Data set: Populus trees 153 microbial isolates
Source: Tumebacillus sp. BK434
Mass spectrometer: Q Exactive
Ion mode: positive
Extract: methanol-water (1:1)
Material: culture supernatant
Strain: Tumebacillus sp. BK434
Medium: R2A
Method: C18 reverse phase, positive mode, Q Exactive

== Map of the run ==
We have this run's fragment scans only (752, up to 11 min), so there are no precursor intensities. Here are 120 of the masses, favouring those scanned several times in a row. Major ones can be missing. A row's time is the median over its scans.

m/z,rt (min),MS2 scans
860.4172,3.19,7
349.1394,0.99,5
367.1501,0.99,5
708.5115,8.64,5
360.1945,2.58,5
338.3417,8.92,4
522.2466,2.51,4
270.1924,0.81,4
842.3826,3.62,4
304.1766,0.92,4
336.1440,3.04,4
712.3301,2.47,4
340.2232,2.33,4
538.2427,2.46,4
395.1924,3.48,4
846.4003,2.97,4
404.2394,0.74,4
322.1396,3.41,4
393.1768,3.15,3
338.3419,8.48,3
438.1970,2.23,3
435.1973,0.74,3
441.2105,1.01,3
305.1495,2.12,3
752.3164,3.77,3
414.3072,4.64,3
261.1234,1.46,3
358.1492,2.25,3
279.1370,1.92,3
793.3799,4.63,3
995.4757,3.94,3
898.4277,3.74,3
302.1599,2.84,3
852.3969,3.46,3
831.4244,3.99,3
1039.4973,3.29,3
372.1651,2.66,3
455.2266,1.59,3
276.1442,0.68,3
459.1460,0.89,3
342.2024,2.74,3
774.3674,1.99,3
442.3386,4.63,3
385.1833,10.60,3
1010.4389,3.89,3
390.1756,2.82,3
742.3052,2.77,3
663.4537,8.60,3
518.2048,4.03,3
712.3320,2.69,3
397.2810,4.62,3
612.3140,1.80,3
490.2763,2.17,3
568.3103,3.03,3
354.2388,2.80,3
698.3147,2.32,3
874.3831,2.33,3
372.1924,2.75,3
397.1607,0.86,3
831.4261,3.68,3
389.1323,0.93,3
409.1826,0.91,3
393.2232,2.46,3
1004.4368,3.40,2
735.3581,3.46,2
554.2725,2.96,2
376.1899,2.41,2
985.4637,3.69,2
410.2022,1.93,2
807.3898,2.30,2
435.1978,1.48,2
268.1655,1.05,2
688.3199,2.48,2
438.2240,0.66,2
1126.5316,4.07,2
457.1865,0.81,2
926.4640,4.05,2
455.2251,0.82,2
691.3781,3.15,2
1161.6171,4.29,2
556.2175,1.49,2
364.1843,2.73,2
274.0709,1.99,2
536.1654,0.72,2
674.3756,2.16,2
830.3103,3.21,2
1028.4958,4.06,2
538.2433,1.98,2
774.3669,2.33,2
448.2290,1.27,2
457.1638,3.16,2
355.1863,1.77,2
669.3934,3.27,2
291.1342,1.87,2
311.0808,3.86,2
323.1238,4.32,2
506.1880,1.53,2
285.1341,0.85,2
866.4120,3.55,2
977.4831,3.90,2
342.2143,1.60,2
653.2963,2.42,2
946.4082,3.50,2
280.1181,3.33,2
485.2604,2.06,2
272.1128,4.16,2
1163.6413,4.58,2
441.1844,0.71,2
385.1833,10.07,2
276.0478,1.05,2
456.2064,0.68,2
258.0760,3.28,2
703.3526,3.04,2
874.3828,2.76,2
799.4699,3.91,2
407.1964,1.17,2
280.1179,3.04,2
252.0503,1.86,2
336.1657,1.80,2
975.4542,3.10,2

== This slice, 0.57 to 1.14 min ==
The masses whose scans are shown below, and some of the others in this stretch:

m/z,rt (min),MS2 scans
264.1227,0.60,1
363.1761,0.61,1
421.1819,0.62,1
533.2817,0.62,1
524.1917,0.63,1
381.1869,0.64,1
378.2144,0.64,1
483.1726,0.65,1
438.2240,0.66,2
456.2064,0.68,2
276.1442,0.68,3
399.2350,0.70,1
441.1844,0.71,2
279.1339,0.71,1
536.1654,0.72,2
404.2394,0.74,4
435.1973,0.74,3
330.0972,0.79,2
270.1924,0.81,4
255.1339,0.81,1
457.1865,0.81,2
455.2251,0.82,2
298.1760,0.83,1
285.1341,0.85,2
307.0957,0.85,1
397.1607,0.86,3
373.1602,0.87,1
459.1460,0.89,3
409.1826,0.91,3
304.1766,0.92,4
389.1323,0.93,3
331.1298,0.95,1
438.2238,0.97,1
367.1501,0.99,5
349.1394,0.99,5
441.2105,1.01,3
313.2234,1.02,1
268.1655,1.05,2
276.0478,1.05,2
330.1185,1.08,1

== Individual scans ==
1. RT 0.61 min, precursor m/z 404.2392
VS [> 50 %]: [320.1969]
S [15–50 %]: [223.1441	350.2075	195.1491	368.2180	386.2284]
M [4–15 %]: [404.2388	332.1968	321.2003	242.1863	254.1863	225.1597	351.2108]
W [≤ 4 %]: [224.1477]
C18H34N3O7+; most likely C18H33N3O7 as [M+H]+. No structure assigned.
Peak assignments:
- 404.2388 C18H34N3O7+ precursor
- 386.2284 C18H32N3O6+ loss of H2O
- 368.2180 C18H30N3O5+ loss of 2 H2O
- 350.2075 C18H28N3O4+ loss of 3 H2O
- 332.1968 C18H26N3O3+
- 320.1969 C17H26N3O3+
- 254.1863 C13H24N3O2+
- 242.1863 C12H24N3O2+
- 225.1597 C12H21N2O2+
- 223.1441 C12H19N2O2+
- 195.1491 C11H19N2O+

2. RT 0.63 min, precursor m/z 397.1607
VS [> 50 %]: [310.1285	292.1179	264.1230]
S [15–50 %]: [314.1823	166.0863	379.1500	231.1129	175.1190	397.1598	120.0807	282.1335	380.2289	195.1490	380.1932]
Ion formula C18H25N2O8+; adduct and structure open.
Peak assignments:
- 397.1598 C18H25N2O8+ precursor
- 379.1500 C18H23N2O7+ loss of H2O
- 310.1285 C15H20NO6+ loss of C3H5NO2
- 292.1179 C15H18NO5+
- 282.1335 C14H20NO5+
- 264.1230 C14H18NO4+
- 231.1129 C13H15N2O2+
- 195.1490 C11H19N2O+
- 166.0863 C9H12NO2+
- 120.0807 C8H10N+

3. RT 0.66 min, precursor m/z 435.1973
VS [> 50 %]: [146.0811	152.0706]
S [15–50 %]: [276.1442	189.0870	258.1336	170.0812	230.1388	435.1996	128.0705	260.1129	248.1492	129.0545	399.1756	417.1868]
Tentative composition C18H31N2O10+. This scan alone may not settle the call.
Peak assignments:
- 435.1996 C18H31N2O10+ precursor
- 417.1868 C18H29N2O9+ loss of H2O
- 399.1756 C18H27N2O8+ loss of 2 H2O
- 276.1442 C12H22NO6+
- 260.1129 C11H18NO6+
- 258.1336 C12H20NO5+
- 248.1492 C11H22NO5+
- 230.1388 C11H20NO4+
- 189.0870 C7H13N2O4+
- 170.0812 C8H12NO3+
- 152.0706 C8H10NO2+
- 146.0811 C6H12NO3+
- 129.0545 C6H9O3+
- 128.0705 C6H10NO2+

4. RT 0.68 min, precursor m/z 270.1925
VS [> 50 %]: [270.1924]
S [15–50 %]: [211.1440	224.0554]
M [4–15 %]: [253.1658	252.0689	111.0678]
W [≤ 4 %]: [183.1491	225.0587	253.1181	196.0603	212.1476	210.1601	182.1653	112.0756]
Tentatively cyclo(L-Leu-Arg), CC(C)CC1NC(=O)C(CCCNC(=N)N)NC1=O or a related isomer (C12H23N5O2, [M+H]+). Class: Carboxylic acids and derivatives.
Structure candidates for C12H23N5O2 [M+H]+, most likely first:
- cyclo(L-Leu-Arg), CC(C)CC1NC(=O)C(CCCNC(=N)N)NC1=O, p=0.43
- CCC(C)C1NC(=O)C(CCCNC(=N)N)NC1=O (in silico), p=0.04
- something else, p=0.53
Peak assignments:
- 270.1924 C12H24N5O2+ precursor
- 253.1658 C12H21N4O2+ loss of NH3
- 211.1440 C11H19N2O2+ loss of CH5N3
- 183.1491 C10H19N2O+ loss of C2H5N3O

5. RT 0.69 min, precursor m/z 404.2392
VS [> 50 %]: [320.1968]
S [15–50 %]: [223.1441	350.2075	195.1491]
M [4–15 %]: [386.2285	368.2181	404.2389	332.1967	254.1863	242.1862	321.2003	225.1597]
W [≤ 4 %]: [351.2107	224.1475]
C18H34N3O7+; most likely C18H33N3O7 as [M+H]+. No structure assigned.
Peak assignments:
- 404.2389 C18H34N3O7+ precursor
- 386.2285 C18H32N3O6+ loss of H2O
- 368.2181 C18H30N3O5+ loss of 2 H2O
- 350.2075 C18H28N3O4+ loss of 3 H2O
- 332.1967 C18H26N3O3+
- 320.1968 C17H26N3O3+
- 254.1863 C13H24N3O2+
- 242.1862 C12H24N3O2+
- 225.1597 C12H21N2O2+
- 223.1441 C12H19N2O2+
- 195.1491 C11H19N2O+

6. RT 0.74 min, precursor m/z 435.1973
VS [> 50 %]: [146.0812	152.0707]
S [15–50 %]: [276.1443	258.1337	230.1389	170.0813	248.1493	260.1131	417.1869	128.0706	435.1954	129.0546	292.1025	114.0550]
C18H31N2O10+; most likely C18H30N2O10 as [M+H]+. No structure assigned. This scan alone may not settle the call.
Peak assignments:
- 435.1954 C18H31N2O10+ precursor
- 417.1869 C18H29N2O9+ loss of H2O
- 292.1025 C11H18NO8+
- 276.1443 C12H22NO6+
- 260.1131 C11H18NO6+
- 258.1337 C12H20NO5+
- 248.1493 C11H22NO5+
- 230.1389 C11H20NO4+
- 170.0813 C8H12NO3+
- 152.0707 C8H10NO2+
- 146.0812 C6H12NO3+
- 129.0546 C6H9O3+
- 128.0706 C6H10NO2+
- 114.0550 C5H8NO2+

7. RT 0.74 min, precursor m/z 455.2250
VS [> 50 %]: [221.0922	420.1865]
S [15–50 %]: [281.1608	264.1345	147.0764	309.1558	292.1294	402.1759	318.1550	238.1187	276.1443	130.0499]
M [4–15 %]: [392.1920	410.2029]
Formula candidates: C19H31N6O7+, score 0.73. Top candidate: [M+H]+ of C19H30N6O7. Under C19H31N6O7+: fragment formulas: 420.1865 C19H26N5O6+, 410.2029 C18H28N5O6+, 402.1759 C19H24N5O5+, 392.1920 C18H26N5O5+, 318.1550 C14H24NO7+, 309.1558 C14H21N4O4+, 292.1294 C14H18N3O4+, 276.1443 C12H22NO6+, 264.1345 C13H18N3O3+, 238.1187 C11H16N3O3+, 221.0922 C11H13N2O3+, 147.0764 C5H11N2O3+, 130.0499 C5H8NO3+. Losses from the precursor: CH3NO to 410.2029.

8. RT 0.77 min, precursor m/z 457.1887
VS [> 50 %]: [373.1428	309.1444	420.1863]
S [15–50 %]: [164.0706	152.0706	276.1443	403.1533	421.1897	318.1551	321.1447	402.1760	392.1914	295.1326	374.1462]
Fragments with one fitting formula: 152.0706 C8H10NO2+.

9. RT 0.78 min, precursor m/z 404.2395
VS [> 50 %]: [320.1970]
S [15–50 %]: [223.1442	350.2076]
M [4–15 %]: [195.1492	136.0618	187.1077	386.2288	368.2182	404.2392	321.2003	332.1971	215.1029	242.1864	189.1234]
C18H34N3O7+; most likely C18H33N3O7 as [M+H]+. No structure assigned.
Peak assignments:
- 404.2392 C18H34N3O7+ precursor
- 386.2288 C18H32N3O6+ loss of H2O
- 368.2182 C18H30N3O5+ loss of 2 H2O
- 350.2076 C18H28N3O4+ loss of 3 H2O
- 332.1971 C18H26N3O3+
- 320.1970 C17H26N3O3+
- 242.1864 C12H24N3O2+
- 223.1442 C12H19N2O2+
- 215.1029 C9H15N2O4+
- 195.1492 C11H19N2O+
- 189.1234 C8H17N2O3+
- 187.1077 C8H15N2O3+

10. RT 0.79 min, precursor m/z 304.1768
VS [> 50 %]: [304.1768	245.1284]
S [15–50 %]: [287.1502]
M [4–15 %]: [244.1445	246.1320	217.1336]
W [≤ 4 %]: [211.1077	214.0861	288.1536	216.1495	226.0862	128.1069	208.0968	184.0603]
Tentatively N=C(N)NCCCC1NC(=O)C(Cc2ccccc2)NC1=O or a related isomer (C15H21N5O2, [M+H]+).
Peak assignments:
- 304.1768 C15H22N5O2+ precursor
- 287.1502 C15H19N4O2+ loss of NH3
- 245.1284 C14H17N2O2+ loss of CH5N3
- 244.1445 C14H18N3O+ loss of CH4N2O
- 217.1336 C13H17N2O+ loss of C2H5N3O
- 214.0861 C13H12NO2+ loss of C2H10N4

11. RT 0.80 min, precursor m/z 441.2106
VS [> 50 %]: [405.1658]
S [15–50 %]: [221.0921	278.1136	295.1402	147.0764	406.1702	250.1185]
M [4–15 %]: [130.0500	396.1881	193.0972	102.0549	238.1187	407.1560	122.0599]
Formula candidates: C16H34N4O8P+, score 0.15; C18H29N6O7+, score 0.11. Losses from the precursor: CH3NO to 396.1881. Fragments with one fitting formula: 147.0764 C5H11N2O3+, 130.0500 C5H8NO3+, 122.0599 C7H8NO+, 102.0549 C4H8NO2+.

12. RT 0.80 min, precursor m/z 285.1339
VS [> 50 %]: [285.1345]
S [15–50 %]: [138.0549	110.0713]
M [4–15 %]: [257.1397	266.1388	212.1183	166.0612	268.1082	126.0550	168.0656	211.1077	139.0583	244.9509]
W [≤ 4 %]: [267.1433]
Tentatively CYCLO(-HIS-PHE), O=C1NC(Cc2cnc[nH]2)C(=O)NC1Cc1ccccc1 or a related isomer (C15H16N4O2, [M+H]+). This scan alone may not settle the call.
Peak assignments:
- 285.1345 C15H17N4O2+ precursor
- 268.1082 C15H14N3O2+ loss of NH3
- 257.1397 C14H17N4O+ loss of CO
- 212.1183 C13H14N3+ loss of C2H3NO2
- 166.0612 C7H8N3O2+
- 138.0549 C7H8NO2+
- 126.0550 C6H8NO2+
- 110.0713 C5H8N3+

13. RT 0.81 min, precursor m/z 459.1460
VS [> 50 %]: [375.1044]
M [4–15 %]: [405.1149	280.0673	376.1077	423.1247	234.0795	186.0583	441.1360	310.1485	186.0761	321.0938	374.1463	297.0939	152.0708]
Losses from the precursor: 2 H2O to 423.1247, 3 H2O to 405.1149.

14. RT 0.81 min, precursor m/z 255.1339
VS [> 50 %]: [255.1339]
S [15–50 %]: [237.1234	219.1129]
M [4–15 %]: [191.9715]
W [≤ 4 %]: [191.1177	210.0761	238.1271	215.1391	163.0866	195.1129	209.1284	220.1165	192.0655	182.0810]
C12H19N2O4+; most likely C12H18N2O4 as [M+H]+. No structure assigned.
Peak assignments:
- 255.1339 C12H19N2O4+ precursor
- 237.1234 C12H17N2O3+ loss of H2O
- 219.1129 C12H15N2O2+ loss of 2 H2O
- 210.0761 C10H12NO4+ loss of C2H7N
- 209.1284 C11H17N2O2+ loss of CH2O2
- 195.1129 C10H15N2O2+ loss of C2H4O2
- 191.1177 C11H15N2O+ loss of CH2O2 + H2O
- 163.0866 C9H11N2O+ loss of C3H8O3

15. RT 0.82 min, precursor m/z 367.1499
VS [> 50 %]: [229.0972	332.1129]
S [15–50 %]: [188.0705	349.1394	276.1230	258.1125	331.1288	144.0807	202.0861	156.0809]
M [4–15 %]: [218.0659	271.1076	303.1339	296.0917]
[M+H]+ of C17H22N2O7; probably 1-beta-D-Glucopyranosyl-L-tryptophan, NC(Cc1cn(C2OC(CO)C(O)C(O)C2O)c2ccccc12)C(=O)O or a near isomer.
Peak assignments:
- 349.1394 C17H21N2O6+ loss of H2O
- 332.1129 C17H18NO6+ loss of H2O + NH3
- 331.1288 C17H19N2O5+ loss of 2 H2O
- 303.1339 C16H19N2O4+ loss of CH2O2 + H2O
- 296.0917 C17H14NO4+
- 276.1230 C15H18NO4+ loss of C2H5NO3
- 271.1076 C15H15N2O3+
- 258.1125 C15H16NO3+
- 229.0972 C13H13N2O2+
- 218.0659 C8H12NO6+
- 202.0861 C12H12NO2+
- 188.0705 C11H10NO2+
- 156.0809 C11H10N+
- 144.0807 C10H10N+

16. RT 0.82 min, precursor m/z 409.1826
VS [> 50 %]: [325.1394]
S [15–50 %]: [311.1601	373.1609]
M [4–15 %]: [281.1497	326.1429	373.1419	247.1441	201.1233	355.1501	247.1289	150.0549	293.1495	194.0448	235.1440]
C16H29N2O10+; most likely C16H28N2O10 as [M+H]+. No structure assigned.
Peak assignments:
- 373.1609 C16H25N2O8+ loss of 2 H2O
- 355.1501 C16H23N2O7+ loss of 3 H2O
- 325.1394 C15H21N2O6+
- 311.1601 C15H23N2O5+
- 293.1495 C15H21N2O4+
- 281.1497 C14H21N2O4+
- 247.1441 C14H19N2O2+
- 247.1289 C10H19N2O5+
- 235.1440 C13H19N2O2+
- 201.1233 C9H17N2O3+
- 194.0448 C9H8NO4+
- 150.0549 C8H8NO2+

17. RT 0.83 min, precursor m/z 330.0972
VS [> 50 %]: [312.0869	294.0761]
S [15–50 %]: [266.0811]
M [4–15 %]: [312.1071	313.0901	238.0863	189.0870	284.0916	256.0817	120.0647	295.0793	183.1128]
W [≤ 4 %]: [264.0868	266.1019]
C17H16NO6+; most likely C17H15NO6 as [M+H]+. No structure assigned.
Peak assignments:
- 312.0869 C17H14NO5+ loss of H2O
- 294.0761 C17H12NO4+ loss of 2 H2O
- 284.0916 C16H14NO4+ loss of CH2O2
- 266.0811 C16H12NO3+ loss of CH2O2 + H2O
- 238.0863 C15H12NO2+ loss of C2H4O4

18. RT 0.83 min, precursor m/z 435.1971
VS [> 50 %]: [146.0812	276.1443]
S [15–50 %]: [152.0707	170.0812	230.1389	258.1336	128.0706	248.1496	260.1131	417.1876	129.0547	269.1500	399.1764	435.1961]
C18H31N2O10+; most likely C18H30N2O10 as [M+H]+. No structure assigned. This scan alone may not settle the call.
Peak assignments:
- 435.1961 C18H31N2O10+ precursor
- 417.1876 C18H29N2O9+ loss of H2O
- 399.1764 C18H27N2O8+ loss of 2 H2O
- 276.1443 C12H22NO6+
- 269.1500 C13H21N2O4+
- 260.1131 C11H18NO6+
- 258.1336 C12H20NO5+
- 248.1496 C11H22NO5+
- 230.1389 C11H20NO4+
- 170.0812 C8H12NO3+
- 152.0707 C8H10NO2+
- 146.0812 C6H12NO3+
- 129.0547 C6H9O3+
- 128.0706 C6H10NO2+

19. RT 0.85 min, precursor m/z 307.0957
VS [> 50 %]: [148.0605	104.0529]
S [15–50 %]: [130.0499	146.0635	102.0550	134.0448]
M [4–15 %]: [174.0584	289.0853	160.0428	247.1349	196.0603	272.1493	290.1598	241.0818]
Tentatively CSCCC(NC(=O)C(CC(=O)O)NC(C)=O)C(=O)O or a related isomer (C11H18N2O6S, [M+H]+).
Peak assignments:
- 289.0853 C11H17N2O5S+ loss of H2O
- 241.0818 C10H13N2O5+
- 196.0603 C9H10NO4+
- 174.0584 C7H12NO2S+
- 160.0428 C6H10NO2S+
- 148.0605 C5H10NO4+
- 146.0635 C6H12NOS+
- 134.0448 C4H8NO4+
- 130.0499 C5H8NO3+
- 104.0529 C4H10NS+
- 102.0550 C4H8NO2+

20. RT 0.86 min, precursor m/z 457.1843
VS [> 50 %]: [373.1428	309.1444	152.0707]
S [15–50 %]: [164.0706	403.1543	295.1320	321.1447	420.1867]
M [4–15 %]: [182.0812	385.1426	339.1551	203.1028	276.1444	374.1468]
Reads as metal adduct ion.

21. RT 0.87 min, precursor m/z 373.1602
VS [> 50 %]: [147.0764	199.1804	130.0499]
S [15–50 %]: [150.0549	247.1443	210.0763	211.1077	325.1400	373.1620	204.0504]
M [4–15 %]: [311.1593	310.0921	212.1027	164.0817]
Formula candidates: C16H25N2O8+, score 0.78. Top candidate: [M+H]+ of C16H24N2O8. Under C16H25N2O8+: peaks explained: 325.1400 C15H21N2O6+, 311.1593 C15H23N2O5+, 310.0921 C14H16NO7+, 247.1443 C14H19N2O2+, 211.1077 C10H15N2O3+, 210.0763 C10H12NO4+, 204.0504 C7H10NO6+, 150.0549 C8H8NO2+, 147.0764 C5H11N2O3+, 130.0499 C5H8NO3+. Losses from the precursor: C6H10O5 to 211.1077.

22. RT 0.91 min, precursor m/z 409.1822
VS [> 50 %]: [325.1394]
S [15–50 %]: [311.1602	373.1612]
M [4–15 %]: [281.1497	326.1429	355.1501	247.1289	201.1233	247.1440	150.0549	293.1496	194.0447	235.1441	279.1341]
C16H29N2O10+; most likely C16H28N2O10 as [M+H]+. No structure assigned.
Peak assignments:
- 373.1612 C16H25N2O8+ loss of 2 H2O
- 355.1501 C16H23N2O7+ loss of 3 H2O
- 325.1394 C15H21N2O6+
- 311.1602 C15H23N2O5+
- 293.1496 C15H21N2O4+
- 281.1497 C14H21N2O4+
- 279.1341 C14H19N2O4+
- 247.1440 C14H19N2O2+
- 247.1289 C10H19N2O5+
- 235.1441 C13H19N2O2+
- 201.1233 C9H17N2O3+
- 194.0447 C9H8NO4+
- 150.0549 C8H8NO2+

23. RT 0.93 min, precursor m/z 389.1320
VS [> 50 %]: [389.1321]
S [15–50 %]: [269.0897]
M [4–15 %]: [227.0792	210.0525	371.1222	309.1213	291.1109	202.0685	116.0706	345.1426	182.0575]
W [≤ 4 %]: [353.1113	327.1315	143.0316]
Appears at about the same time as scan 15, and together they fit one molecule, C17H22N2O7, as [M+H]+ there and [M+Na]+ here. So this ion is probably C17H22N2NaO7+.
Peak assignments:
- 389.1321 C17H22N2NaO7+ precursor
- 371.1222 C17H20N2NaO6+ loss of H2O
- 345.1426 C16H22N2NaO5+ loss of CO2
- 327.1315 C16H20N2NaO4+ loss of CH2O3
- 309.1213 C16H18N2NaO3+ loss of CH4O4
- 269.0897 C13H14N2NaO3+
- 227.0792 C11H12N2NaO2+
- 210.0525 C11H9NNaO2+
- 202.0685 C6H13NNaO5+
- 182.0575 C10H9NNaO+
- 143.0316 C4H8NaO4+
- 116.0706 C5H10NO2+

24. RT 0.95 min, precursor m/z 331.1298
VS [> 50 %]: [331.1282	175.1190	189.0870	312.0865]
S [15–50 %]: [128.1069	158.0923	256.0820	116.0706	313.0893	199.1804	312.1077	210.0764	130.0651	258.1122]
Fragments with one fitting formula: 158.0923 C6H12N3O2+, 130.0651 C9H8N+, 128.1069 C7H14NO+, 116.0706 C5H10NO2+.

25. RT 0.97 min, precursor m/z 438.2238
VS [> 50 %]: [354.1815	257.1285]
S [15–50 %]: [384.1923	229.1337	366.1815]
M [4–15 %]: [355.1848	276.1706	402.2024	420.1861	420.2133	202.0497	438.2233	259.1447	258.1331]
C21H32N3O7+; most likely C21H31N3O7 as [M+H]+. No structure assigned.
Peak assignments:
- 438.2233 C21H32N3O7+ precursor
- 420.2133 C21H30N3O6+ loss of H2O
- 402.2024 C21H28N3O5+ loss of 2 H2O
- 384.1923 C21H26N3O4+ loss of 3 H2O
- 366.1815 C21H24N3O3+
- 354.1815 C20H24N3O3+
- 276.1706 C15H22N3O2+
- 259.1447 C15H19N2O2+
- 257.1285 C15H17N2O2+
- 229.1337 C14H17N2O+
- 202.0497 C11H8NO3+

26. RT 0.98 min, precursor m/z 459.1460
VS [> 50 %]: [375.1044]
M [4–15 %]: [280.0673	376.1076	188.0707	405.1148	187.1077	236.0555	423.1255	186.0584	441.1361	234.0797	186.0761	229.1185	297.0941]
Formula candidates: C16H31N2O9S2+, score 0.11. Losses from the precursor: 3 H2O to 405.1148.

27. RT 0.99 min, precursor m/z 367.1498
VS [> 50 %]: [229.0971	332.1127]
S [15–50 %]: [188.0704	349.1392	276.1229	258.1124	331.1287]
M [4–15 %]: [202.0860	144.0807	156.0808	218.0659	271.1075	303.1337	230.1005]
[M+H]+ of C17H22N2O7; probably 1-beta-D-Glucopyranosyl-L-tryptophan, NC(Cc1cn(C2OC(CO)C(O)C(O)C2O)c2ccccc12)C(=O)O or a near isomer.
Peak assignments:
- 349.1392 C17H21N2O6+ loss of H2O
- 332.1127 C17H18NO6+ loss of H2O + NH3
- 331.1287 C17H19N2O5+ loss of 2 H2O
- 303.1337 C16H19N2O4+ loss of CH2O2 + H2O
- 276.1229 C15H18NO4+ loss of C2H5NO3
- 271.1075 C15H15N2O3+
- 258.1124 C15H16NO3+
- 229.0971 C13H13N2O2+
- 218.0659 C8H12NO6+
- 202.0860 C12H12NO2+
- 188.0704 C11H10NO2+
- 156.0808 C11H10N+
- 144.0807 C10H10N+

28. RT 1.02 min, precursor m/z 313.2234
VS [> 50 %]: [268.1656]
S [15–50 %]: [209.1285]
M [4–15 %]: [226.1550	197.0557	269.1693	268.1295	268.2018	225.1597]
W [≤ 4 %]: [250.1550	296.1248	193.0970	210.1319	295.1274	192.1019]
Formula candidates: C15H29N4O3+, score 0.51. Top candidate: [M+H]+ of C15H28N4O3. Under C15H29N4O3+: assigned product ions: 268.2018 C14H26N3O2+, 268.1656 C13H22N3O3+, 226.1550 C11H20N3O2+, 225.1597 C12H21N2O2+, 209.1285 C11H17N2O2+. Losses from the precursor: C2H7N to 268.1656.

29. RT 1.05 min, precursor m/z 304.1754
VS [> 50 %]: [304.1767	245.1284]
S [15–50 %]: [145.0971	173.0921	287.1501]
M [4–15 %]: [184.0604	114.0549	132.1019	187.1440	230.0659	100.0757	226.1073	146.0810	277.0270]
C15H22N5O2+; most likely C15H21N5O2 as [M+H]+. No structure assigned. This scan alone may not settle the call.
Structure candidates for C15H21N5O2 [M+H]+, most likely first:
- N=C(N)NCCCC1NC(=O)C(Cc2ccccc2)NC1=O, p=0.46
- something else, p=0.54
Peak assignments:
- 304.1767 C15H22N5O2+ precursor
- 287.1501 C15H19N4O2+ loss of NH3
- 245.1284 C14H17N2O2+ loss of CH5N3
- 187.1440 C9H19N2O2+
- 145.0971 C6H13N2O2+
- 132.1019 C6H14NO2+
- 114.0549 C5H8NO2+
- 100.0757 C5H10NO+

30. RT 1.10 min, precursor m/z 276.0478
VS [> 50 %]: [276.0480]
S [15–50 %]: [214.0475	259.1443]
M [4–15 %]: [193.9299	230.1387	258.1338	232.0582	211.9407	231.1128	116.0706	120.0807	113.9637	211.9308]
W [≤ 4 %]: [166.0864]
Ion formula C11H11NNaO6+; adduct and structure open. This ion alone may not settle the call.

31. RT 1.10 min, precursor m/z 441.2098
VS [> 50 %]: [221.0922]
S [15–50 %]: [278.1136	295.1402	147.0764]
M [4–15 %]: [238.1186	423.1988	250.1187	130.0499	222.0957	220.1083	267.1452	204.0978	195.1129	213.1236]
Formula candidates: C18H29N6O7+, score 0.67. Top candidate: [M+H]+ of C18H28N6O7. Under C18H29N6O7+: fragment formulas: 423.1988 C18H27N6O6+, 295.1402 C13H19N4O4+, 278.1136 C13H16N3O4+, 267.1452 C12H19N4O3+, 250.1187 C12H16N3O3+, 238.1186 C11H16N3O3+, 221.0922 C11H13N2O3+, 220.1083 C11H14N3O2+, 213.1236 C10H17N2O3+, 204.0978 C7H14N3O4+, 195.1129 C10H15N2O2+, 147.0764 C5H11N2O3+, 130.0499 C5H8NO3+. Losses from the precursor: H2O to 423.1988.

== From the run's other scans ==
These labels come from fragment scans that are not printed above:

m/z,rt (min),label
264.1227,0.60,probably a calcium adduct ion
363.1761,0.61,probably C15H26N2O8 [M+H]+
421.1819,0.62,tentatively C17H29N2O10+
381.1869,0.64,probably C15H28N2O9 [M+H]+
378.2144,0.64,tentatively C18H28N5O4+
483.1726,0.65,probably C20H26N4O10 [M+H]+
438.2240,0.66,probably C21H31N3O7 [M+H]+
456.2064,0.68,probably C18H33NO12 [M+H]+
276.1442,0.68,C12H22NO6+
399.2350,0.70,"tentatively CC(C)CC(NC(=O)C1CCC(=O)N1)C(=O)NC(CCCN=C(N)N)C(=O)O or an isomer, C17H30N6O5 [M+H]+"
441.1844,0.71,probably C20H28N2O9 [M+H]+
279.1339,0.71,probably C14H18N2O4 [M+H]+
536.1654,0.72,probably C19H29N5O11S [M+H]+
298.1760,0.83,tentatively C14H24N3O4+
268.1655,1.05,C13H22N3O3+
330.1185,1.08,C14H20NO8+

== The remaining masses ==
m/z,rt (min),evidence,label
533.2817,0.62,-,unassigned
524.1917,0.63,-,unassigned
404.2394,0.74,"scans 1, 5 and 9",probably C18H33N3O7 [M+H]+
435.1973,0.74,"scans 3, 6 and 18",probably C18H30N2O10 [M+H]+
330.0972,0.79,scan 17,probably C17H15NO6 [M+H]+
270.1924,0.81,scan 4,"tentatively cyclo(L-Leu-Arg) or an isomer, C12H23N5O2 [M+H]+"
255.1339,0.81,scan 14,probably C12H18N2O4 [M+H]+
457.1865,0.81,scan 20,probably a metal adduct ion
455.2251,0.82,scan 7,unassigned
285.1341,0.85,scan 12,"tentatively CYCLO(-HIS-PHE) or an isomer, C15H16N4O2 [M+H]+"
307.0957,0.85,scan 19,"tentatively CSCCC(NC(=O)C(CC(=O)O)NC(C)=O)C(=O)O or an isomer, C11H18N2O6S [M+H]+"
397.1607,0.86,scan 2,C18H25N2O8+
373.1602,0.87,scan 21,unassigned
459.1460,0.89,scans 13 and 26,unassigned
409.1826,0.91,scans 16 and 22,probably C16H28N2O10 [M+H]+
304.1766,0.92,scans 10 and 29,"tentatively N=C(N)NCCCC1NC(=O)C(Cc2ccccc2)NC1=O or an isomer, C15H21N5O2 [M+H]+"
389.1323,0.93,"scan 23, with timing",probably [M+Na]+ of the molecule that gives 367.1501 (likely 1-beta-D-Glucopyranosyl-L-tryptophan or an isomer)
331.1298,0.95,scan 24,unassigned
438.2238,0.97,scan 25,probably C21H31N3O7 [M+H]+
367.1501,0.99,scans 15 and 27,"likely 1-beta-D-Glucopyranosyl-L-tryptophan or an isomer, C17H22N2O7 [M+H]+"
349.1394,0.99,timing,probably [M+H-H2O]+ of the molecule that gives 367.1501 (likely 1-beta-D-Glucopyranosyl-L-tryptophan or an isomer)
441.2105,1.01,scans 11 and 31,unassigned
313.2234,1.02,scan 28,unassigned
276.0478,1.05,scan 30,probably C11H11NNaO6+

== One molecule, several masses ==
- At 0.99 min, 3 masses probably come from one molecule, likely 1-beta-D-Glucopyranosyl-L-tryptophan or an isomer (C17H22N2O7): 367.1501 [M+H]+, 389.1323 [M+Na]+ and 349.1394 [M+H-H2O]+.